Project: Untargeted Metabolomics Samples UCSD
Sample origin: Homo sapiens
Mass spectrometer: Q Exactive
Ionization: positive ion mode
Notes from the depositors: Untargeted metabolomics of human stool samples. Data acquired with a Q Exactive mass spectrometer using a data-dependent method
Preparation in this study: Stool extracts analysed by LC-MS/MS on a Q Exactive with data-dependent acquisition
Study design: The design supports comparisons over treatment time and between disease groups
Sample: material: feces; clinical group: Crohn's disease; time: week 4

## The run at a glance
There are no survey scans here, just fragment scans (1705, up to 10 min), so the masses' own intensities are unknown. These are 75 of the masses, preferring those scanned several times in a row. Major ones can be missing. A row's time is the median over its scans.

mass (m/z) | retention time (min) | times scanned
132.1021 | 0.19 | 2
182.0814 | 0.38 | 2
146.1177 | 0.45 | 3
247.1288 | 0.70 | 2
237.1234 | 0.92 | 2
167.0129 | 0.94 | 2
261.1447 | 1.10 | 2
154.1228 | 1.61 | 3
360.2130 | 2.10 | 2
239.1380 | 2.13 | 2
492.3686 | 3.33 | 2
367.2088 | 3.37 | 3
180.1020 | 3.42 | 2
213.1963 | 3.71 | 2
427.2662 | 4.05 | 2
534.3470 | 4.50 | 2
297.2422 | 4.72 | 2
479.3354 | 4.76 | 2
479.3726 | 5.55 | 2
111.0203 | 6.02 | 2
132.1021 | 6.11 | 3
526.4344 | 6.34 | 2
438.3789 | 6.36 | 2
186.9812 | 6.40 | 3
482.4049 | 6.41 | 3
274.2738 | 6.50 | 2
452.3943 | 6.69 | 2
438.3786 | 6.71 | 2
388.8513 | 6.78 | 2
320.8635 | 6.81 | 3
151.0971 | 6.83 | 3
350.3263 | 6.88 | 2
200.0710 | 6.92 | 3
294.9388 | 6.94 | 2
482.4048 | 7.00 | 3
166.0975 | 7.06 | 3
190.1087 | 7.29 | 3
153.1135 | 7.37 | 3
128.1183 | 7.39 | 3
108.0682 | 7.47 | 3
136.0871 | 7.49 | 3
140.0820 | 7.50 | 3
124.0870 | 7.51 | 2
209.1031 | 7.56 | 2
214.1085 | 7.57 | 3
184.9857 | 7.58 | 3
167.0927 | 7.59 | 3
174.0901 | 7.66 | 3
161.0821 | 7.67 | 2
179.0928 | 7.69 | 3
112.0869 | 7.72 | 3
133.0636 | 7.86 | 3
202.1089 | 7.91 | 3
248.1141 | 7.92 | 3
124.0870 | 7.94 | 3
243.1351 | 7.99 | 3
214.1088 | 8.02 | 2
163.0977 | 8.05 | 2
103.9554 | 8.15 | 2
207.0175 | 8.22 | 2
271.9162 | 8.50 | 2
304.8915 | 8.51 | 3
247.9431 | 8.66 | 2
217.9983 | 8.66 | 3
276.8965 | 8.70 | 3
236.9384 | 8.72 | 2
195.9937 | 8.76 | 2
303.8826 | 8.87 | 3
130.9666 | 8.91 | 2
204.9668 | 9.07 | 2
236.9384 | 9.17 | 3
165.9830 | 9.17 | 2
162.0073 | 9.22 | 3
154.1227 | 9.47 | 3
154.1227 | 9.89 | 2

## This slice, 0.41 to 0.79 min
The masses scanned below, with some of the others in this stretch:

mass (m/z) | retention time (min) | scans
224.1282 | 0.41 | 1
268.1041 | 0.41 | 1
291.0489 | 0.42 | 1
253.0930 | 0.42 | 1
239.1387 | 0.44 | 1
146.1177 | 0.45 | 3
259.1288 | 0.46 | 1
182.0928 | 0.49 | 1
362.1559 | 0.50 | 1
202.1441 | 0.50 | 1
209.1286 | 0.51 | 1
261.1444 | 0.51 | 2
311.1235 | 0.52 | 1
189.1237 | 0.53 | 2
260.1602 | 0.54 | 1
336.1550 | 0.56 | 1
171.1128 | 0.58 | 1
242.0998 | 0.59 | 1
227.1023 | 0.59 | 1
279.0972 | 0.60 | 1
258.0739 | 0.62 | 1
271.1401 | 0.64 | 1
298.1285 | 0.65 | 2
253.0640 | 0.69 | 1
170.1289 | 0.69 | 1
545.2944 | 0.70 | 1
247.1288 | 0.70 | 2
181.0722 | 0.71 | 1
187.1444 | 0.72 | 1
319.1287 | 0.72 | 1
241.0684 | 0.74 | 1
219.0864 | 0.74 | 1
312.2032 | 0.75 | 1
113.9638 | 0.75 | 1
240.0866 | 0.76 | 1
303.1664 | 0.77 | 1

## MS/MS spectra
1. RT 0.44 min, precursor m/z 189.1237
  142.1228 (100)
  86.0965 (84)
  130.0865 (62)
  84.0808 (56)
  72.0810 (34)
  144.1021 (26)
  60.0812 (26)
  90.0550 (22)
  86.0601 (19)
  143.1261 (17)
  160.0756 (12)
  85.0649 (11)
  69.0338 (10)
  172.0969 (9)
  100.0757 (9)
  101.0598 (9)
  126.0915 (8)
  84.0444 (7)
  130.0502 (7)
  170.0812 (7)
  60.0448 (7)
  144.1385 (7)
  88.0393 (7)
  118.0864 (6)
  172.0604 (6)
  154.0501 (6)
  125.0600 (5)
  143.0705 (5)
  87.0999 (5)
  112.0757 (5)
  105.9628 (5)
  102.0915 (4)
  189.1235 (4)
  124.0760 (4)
Likely formula C8H16N2O3 ([M+H]+, ion C8H17N2O3+). Estimated probability 0.77. Likely class: Carboxylic acids and derivatives. A better scan would help confirm this.
Peaks:
  60.0448: C2H6NO+
  60.0812: C3H10N+
  69.0338: C4H5O+
  72.0810: C4H10N+
  84.0444: C4H6NO+
  84.0808: C5H10N+
  85.0649: C5H9O+
  86.0601: C4H8NO+
  86.0965: C5H12N+
  88.0393: C3H6NO2+
  90.0550: C3H8NO2+ (C5H9NO lost)
  100.0757: C5H10NO+ (C3H7NO2 lost)
  101.0598: C5H9O2+ (C3H8N2O lost)
  102.0915: C5H12NO+ (C3H5NO2 lost)
  112.0757: C6H10NO+ (C2H7NO2 lost)
  118.0864: C5H12NO2+ (C3H5NO lost)
  124.0760: C7H10NO+
  125.0600: C7H9O2+
  126.0915: C7H12NO+ (CH5NO2 lost)
  130.0502: C5H8NO3+ (C3H9N lost)
  130.0865: C6H12NO2+ (C2H5NO lost)
  143.0705: C7H11O3+ (CH6N2 lost)
  144.1021: C7H14NO2+ (CH3NO lost)
  172.0969: C8H14NO3+ (NH3 lost)
  189.1235: C8H17N2O3+ (precursor)
Candidates for C8H16N2O3 [M+H]+, with the chance of each:
  N-alpha-acetyllysine, CC(=O)NC(CCCCN)C(=O)O: 0.25
  4-(3-aminobutanoylamino)butanoic acid, CC(N)CC(=O)NCCCC(=O)O: 0.04
  none of these: 0.71

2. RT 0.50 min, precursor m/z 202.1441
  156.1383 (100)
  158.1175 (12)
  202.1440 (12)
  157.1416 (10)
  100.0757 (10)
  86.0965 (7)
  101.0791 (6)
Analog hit: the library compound | CCC(C)C(NCC(O)C(O)CO)C(=O)O | [M+H]+ | delta -34.0055 | -H2O2. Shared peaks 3, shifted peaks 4. So [M+H]+ of C10H19NO3. The scaffold is a hypothesis.
Peaks:
  86.0965: C5H12N+
  156.1383: C9H18NO+ (CH2O2 lost)
  202.1440: C10H20NO3+ (precursor)

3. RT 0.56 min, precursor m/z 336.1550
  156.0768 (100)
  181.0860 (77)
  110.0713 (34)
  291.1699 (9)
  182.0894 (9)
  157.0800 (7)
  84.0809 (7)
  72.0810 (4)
Likely formula C16H21N3O5 ([M+H]+, ion C16H22N3O5+). Estimated probability 0.98. Likely class: Carboxylic acids and derivatives.
Peaks:
  72.0810: C4H10N+
  84.0809: C5H10N+
  110.0713: C5H8N3+
  156.0768: C6H10N3O2+
  181.0860: C10H13O3+
Candidates for C16H21N3O5 [M+H]+, with the chance of each:
  COc1cc(C(C)NC(Cc2cnc[nH]2)C(=O)O)cc(OC)c1O (in silico): 0.15
  none of these: 0.85

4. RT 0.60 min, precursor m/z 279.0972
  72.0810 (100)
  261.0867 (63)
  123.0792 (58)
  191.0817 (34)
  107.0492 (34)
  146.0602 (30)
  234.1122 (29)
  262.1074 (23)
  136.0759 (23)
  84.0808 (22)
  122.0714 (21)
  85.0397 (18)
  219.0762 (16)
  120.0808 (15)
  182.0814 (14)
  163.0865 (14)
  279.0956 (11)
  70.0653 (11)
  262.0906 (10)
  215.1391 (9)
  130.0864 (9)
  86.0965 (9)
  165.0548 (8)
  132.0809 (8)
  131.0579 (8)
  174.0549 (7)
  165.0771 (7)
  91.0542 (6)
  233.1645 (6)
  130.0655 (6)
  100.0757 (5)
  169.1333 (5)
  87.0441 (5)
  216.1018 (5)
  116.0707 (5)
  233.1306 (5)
Tentative composition C13H15N2O5+. Estimated probability 0.55.
Peaks:
  70.0653: C4H8N+
  72.0810: C4H10N+
  84.0808: C5H10N+
  85.0397: C3H5N2O+
  91.0542: C7H7+
  100.0757: C5H10NO+
  107.0492: C7H7O+
  116.0707: C5H10NO2+
  120.0808: C8H10N+
  130.0655: C9H8N+
  132.0809: C9H10N+
  136.0759: C8H10NO+
  146.0602: C9H8NO+
  163.0865: C9H11N2O+
  165.0548: C9H9O3+
  174.0549: C10H8NO2+
  182.0814: C9H12NO3+ (C4H3NO2 lost)
  191.0817: C10H11N2O2+ (C3H4O3 lost)
  219.0762: C11H11N2O3+ (C2H4O2 lost)
  261.0867: C13H13N2O4+ (H2O lost)
  279.0956: C13H15N2O5+ (precursor)

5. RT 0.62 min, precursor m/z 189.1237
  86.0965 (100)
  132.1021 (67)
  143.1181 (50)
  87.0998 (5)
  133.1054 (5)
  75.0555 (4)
Likely formula C8H16N2O3 ([M+H]+, ion C8H17N2O3+). Estimated probability 0.97. Likely class: Carboxylic acids and derivatives.
Peaks:
  75.0555: C2H7N2O+
  86.0965: C5H12N+
  132.1021: C6H14NO2+ (C2H3NO lost)
  143.1181: C7H15N2O+ (CH2O2 lost)
Candidates for C8H16N2O3 [M+H]+, with the chance of each:
  Gly-Ile, CCC(C)C(NC(=O)CN)C(=O)O: 0.15
  Gly-Leu, CC(C)CC(NC(=O)CN)C(=O)O: 0.12
  none of these: 0.73

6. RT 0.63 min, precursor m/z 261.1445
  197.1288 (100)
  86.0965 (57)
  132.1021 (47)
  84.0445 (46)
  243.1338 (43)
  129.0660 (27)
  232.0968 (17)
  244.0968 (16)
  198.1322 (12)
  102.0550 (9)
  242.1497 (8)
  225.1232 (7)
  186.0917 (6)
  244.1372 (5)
Likely formula C11H20N2O5 ([M+H]+, ion C11H21N2O5+). Estimated probability 0.97. Likely class: Carboxylic acids and derivatives.
Peaks:
  84.0445: C4H6NO+
  86.0965: C5H12N+
  102.0550: C4H8NO2+
  129.0660: C5H9N2O2+
  132.1021: C6H14NO2+
  197.1288: C10H17N2O2+ (CH2O2 + H2O lost)
  225.1232: C11H17N2O3+ (2 H2O lost)
  243.1338: C11H19N2O4+ (H2O lost)
Candidates for C11H20N2O5 [M+H]+, with the chance of each:
  glutamylisoleucine, CCC(C)C(NC(=O)C(N)CCC(=O)O)C(=O)O: 0.43
  Glu-Leu, CC(C)CC(NC(=O)C(N)CCC(=O)O)C(=O)O: 0.03
  gamma-Glu-Ile, CCC(C)C(NC(=O)CCC(N)C(=O)O)C(=O)O: 0.03
  none of these: 0.51

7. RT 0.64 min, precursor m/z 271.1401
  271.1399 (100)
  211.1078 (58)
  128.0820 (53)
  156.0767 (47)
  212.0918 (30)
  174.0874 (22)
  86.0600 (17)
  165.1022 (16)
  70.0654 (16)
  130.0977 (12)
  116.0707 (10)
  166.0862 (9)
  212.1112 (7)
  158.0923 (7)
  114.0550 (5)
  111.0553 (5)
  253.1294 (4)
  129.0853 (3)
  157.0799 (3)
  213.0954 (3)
Likely formula C11H18N4O4 ([M+H]+, ion C11H19N4O4+). Estimated probability 0.99. Likely class: Carboxylic acids and derivatives.
Peaks:
  70.0654: C4H8N+
  86.0600: C4H8NO+
  111.0553: C5H7N2O+
  114.0550: C5H8NO2+
  116.0707: C5H10NO2+
  128.0820: C5H10N3O+
  130.0977: C5H12N3O+
  156.0767: C6H10N3O2+
  158.0923: C6H12N3O2+
  165.1022: C9H13N2O+
  166.0862: C9H12NO2+
  174.0874: C6H12N3O3+ (C5H7NO lost)
  211.1078: C10H15N2O3+ (CH4N2O lost)
  212.0918: C10H14NO4+ (CH5N3 lost)
  253.1294: C11H17N4O3+ (H2O lost)
  271.1399: C11H19N4O4+ (precursor)
Candidates for C11H18N4O4 [M+H]+, with the chance of each:
  N=C(N)NCCCC(=O)C(=O)N1CCCC1C(=O)O (in silico): 0.19
  none of these: 0.81

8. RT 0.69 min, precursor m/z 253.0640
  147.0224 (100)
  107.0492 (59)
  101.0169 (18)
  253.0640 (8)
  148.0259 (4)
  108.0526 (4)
Likely formula C11H12N2O3S ([M+H]+, ion C11H13N2O3S+). Estimated probability 0.73. Likely class: Carboxylic acids and derivatives.
Peaks:
  101.0169: C3H5N2S+
  107.0492: C7H7O+
  147.0224: C4H7N2O2S+
  253.0640: C11H13N2O3S+ (precursor)

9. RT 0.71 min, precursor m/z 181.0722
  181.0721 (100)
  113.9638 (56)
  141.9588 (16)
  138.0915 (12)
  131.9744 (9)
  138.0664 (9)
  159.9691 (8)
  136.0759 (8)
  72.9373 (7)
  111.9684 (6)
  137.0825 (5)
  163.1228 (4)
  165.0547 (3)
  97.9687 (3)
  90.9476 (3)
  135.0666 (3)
Composition C7H9N4O2+; not identified further.

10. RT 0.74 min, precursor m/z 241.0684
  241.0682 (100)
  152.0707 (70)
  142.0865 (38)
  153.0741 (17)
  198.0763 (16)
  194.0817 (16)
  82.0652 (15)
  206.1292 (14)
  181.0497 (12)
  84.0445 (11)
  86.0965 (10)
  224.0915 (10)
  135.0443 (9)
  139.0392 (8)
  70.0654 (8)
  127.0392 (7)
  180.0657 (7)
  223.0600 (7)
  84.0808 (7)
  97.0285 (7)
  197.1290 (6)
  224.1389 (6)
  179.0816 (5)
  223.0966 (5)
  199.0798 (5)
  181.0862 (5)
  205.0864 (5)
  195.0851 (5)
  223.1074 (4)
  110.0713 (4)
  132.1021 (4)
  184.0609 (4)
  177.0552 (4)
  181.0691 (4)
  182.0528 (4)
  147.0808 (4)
Small ions: 127.0392 C6H7O3+, 110.0713 C5H8N3+, 97.0285 C5H5O2+, 84.0445 C4H6NO+, 82.0652 C5H8N+, 70.0654 C4H8N+. Possible markers: 84.0445 (glutamate or glutamine fragment).

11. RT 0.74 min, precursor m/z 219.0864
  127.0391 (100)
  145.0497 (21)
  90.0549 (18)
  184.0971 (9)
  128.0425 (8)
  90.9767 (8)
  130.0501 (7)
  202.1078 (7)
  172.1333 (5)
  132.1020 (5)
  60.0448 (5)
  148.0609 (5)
Tentative composition C9H15O6+. Estimated probability 0.78.
Peaks:
  127.0391: C6H7O3+ (C3H8O3 lost)
  145.0497: C6H9O4+ (C3H6O2 lost)

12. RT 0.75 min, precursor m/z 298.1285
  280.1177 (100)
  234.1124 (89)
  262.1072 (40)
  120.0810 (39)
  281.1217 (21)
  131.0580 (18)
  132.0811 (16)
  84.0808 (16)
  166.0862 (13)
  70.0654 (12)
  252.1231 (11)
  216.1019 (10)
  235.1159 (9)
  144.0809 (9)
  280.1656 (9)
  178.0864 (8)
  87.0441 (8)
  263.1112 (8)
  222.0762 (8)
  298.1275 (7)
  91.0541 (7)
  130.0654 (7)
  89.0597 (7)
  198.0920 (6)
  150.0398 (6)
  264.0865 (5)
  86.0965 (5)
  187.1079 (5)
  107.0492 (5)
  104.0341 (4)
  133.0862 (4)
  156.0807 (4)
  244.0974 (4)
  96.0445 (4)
Likely formula C14H19NO6 ([M+H]+, ion C14H20NO6+). Estimated probability 0.94. Likely class: Carboxylic acids and derivatives.
Peaks:
  70.0654: C4H8N+
  84.0808: C5H10N+
  86.0965: C5H12N+
  87.0441: C4H7O2+
  89.0597: C4H9O2+
  91.0541: C7H7+
  96.0445: C5H6NO+
  104.0341: C3H6NO3+
  107.0492: C7H7O+
  120.0810: C8H10N+
  130.0654: C9H8N+
  132.0811: C9H10N+
  144.0809: C10H10N+
  150.0398: C4H8NO5+
  156.0807: C11H10N+
  166.0862: C9H12NO2+
  178.0864: C10H12NO2+
  198.0920: C13H12NO+
  216.1019: C13H14NO2+
  222.0762: C11H12NO4+ (C3H8O2 lost)
  234.1124: C13H16NO3+ (CH2O2 + H2O lost)
  244.0974: C14H14NO3+ (3 H2O lost)
  252.1231: C13H18NO4+ (CH2O2 lost)
  262.1072: C14H16NO4+ (2 H2O lost)
  264.0865: C13H14NO5+
  280.1177: C14H18NO5+ (H2O lost)
  298.1275: C14H20NO6+ (precursor)
Candidates for C14H19NO6 [M+H]+, with the chance of each:
  O=C(O)C(Cc1ccccc1)NCC1(O)OCC(O)C1O: 0.24
  O=C(O)C(Cc1ccccc1)NCC(=O)C(O)C(O)CO: 0.19
  none of these: 0.57

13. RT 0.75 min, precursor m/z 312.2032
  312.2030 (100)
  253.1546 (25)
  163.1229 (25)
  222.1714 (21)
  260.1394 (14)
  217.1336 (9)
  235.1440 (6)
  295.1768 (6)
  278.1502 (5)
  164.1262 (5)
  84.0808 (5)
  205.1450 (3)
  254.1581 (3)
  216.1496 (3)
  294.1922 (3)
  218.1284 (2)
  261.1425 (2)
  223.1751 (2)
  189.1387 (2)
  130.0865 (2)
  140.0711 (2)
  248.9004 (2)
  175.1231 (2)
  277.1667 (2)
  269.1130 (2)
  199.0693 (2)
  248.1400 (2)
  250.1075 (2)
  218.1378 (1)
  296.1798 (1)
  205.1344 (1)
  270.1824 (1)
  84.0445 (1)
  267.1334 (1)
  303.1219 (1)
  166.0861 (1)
Formula C14H25N5O3 ([M+H]+), rings plus double bonds: 5. No structure assigned.
Peaks:
  84.0445: C4H6NO+
  84.0808: C5H10N+
  130.0865: C6H12NO2+
  140.0711: C7H10NO2+
  163.1229: C10H15N2+
  166.0861: C9H12NO2+
  175.1231: C11H15N2+
  189.1387: C12H17N2+
  205.1344: C12H17N2O+
  205.1450: C11H17N4+
  216.1496: C13H18N3+
  217.1336: C13H17N2O+
  218.1284: C12H16N3O+
  222.1714: C11H20N5+ (C3H6O3 lost)
  235.1440: C13H19N2O2+ (CH7N3O lost)
  248.1400: C13H18N3O2+
  253.1546: C13H21N2O3+ (CH5N3 lost)
  270.1824: C13H24N3O3+ (CH2N2 lost)
  277.1667: C14H21N4O2+ (H2O + NH3 lost)
  294.1922: C14H24N5O2+ (H2O lost)
  295.1768: C14H23N4O3+ (NH3 lost)
  312.2030: C14H26N5O3+ (precursor)

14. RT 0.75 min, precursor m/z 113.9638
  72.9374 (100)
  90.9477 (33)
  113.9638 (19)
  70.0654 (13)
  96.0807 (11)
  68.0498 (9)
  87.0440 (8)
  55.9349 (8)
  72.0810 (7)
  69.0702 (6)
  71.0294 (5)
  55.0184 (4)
Likely iron adduct ion: FeC2H4NO+. Estimated probability 0.97.

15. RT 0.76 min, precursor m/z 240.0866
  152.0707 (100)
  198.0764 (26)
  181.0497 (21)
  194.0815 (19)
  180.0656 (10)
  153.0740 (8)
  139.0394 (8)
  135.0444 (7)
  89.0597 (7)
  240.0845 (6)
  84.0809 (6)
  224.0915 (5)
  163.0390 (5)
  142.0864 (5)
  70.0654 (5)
Tentative: N-Acetyl-3-hydroxy-L-tyrosine (C11H13NO5, [M+H]+), CC(=O)NC(Cc1ccc(O)c(O)c1)C(=O)O, or a close isomer. (Carboxylic acids and derivatives).
Peaks:
  70.0654: C4H8N+
  84.0809: C5H10N+
  135.0444: C8H7O2+
  139.0394: C7H7O3+
  152.0707: C8H10NO2+ (C3H4O3 lost)
  163.0390: C9H7O3+ (C2H7NO2 lost)
  180.0656: C9H10NO3+ (C2H4O2 lost)
  181.0497: C9H9O4+ (C2H5NO lost)
  194.0815: C10H12NO3+ (CH2O2 lost)
  198.0764: C9H12NO4+ (C2H2O lost)
  240.0845: C11H14NO5+ (precursor)

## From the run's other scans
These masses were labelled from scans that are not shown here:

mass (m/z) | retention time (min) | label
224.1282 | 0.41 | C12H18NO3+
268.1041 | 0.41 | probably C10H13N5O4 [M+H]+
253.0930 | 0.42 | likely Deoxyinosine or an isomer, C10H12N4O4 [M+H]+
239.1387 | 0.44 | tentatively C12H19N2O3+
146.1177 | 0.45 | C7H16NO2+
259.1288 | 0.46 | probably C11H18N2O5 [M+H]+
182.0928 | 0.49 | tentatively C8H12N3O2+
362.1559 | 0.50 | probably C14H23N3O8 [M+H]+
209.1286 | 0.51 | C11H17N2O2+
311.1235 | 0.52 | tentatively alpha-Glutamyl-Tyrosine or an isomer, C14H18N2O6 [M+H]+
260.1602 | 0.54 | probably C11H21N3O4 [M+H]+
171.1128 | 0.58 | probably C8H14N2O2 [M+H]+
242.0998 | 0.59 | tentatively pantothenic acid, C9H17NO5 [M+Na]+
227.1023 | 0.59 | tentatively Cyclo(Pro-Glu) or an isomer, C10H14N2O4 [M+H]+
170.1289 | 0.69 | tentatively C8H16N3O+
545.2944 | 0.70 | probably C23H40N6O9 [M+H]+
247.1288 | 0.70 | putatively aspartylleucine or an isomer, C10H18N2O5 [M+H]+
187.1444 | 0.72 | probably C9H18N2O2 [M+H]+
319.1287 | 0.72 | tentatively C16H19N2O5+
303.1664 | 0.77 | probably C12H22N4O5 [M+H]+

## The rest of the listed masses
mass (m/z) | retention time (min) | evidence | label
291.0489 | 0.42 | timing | probably [M+K]+ of the molecule that gives 253.0930 (likely Deoxyinosine or an isomer)
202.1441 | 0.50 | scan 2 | probably C10H19NO3 [M+H]+
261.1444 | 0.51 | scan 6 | probably C11H20N2O5 [M+H]+
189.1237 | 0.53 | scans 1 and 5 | probably C8H16N2O3 [M+H]+
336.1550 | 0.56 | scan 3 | probably C16H21N3O5 [M+H]+
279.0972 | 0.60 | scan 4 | tentatively C13H15N2O5+
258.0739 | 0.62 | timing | probably [M+K]+ of the molecule that gives 242.0998 (tentatively pantothenic acid)
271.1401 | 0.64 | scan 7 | probably C11H18N4O4 [M+H]+
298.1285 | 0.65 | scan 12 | probably C14H19NO6 [M+H]+
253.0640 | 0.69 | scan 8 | probably C11H12N2O3S [M+H]+
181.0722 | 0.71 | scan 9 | probably C7H9N4O2+
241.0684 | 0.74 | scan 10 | not assigned
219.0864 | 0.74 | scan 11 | tentatively C9H15O6+
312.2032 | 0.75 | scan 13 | probably C14H25N5O3 [M+H]+
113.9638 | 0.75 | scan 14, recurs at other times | probably an iron adduct ion (perhaps background, or a peak's tail)
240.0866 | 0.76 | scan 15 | tentatively N-Acetyl-3-hydroxy-L-tyrosine or an isomer, C11H13NO5 [M+H]+

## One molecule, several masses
- At 0.42 min, 2 masses probably come from one molecule, likely Deoxyinosine or an isomer (C10H12N4O4): 253.0930 [M+H]+ and 291.0489 [M+K]+.
- At 0.59 min, 2 masses probably come from one molecule, tentatively pantothenic acid (C9H17NO5): 242.0998 [M+Na]+ and 258.0739 [M+K]+.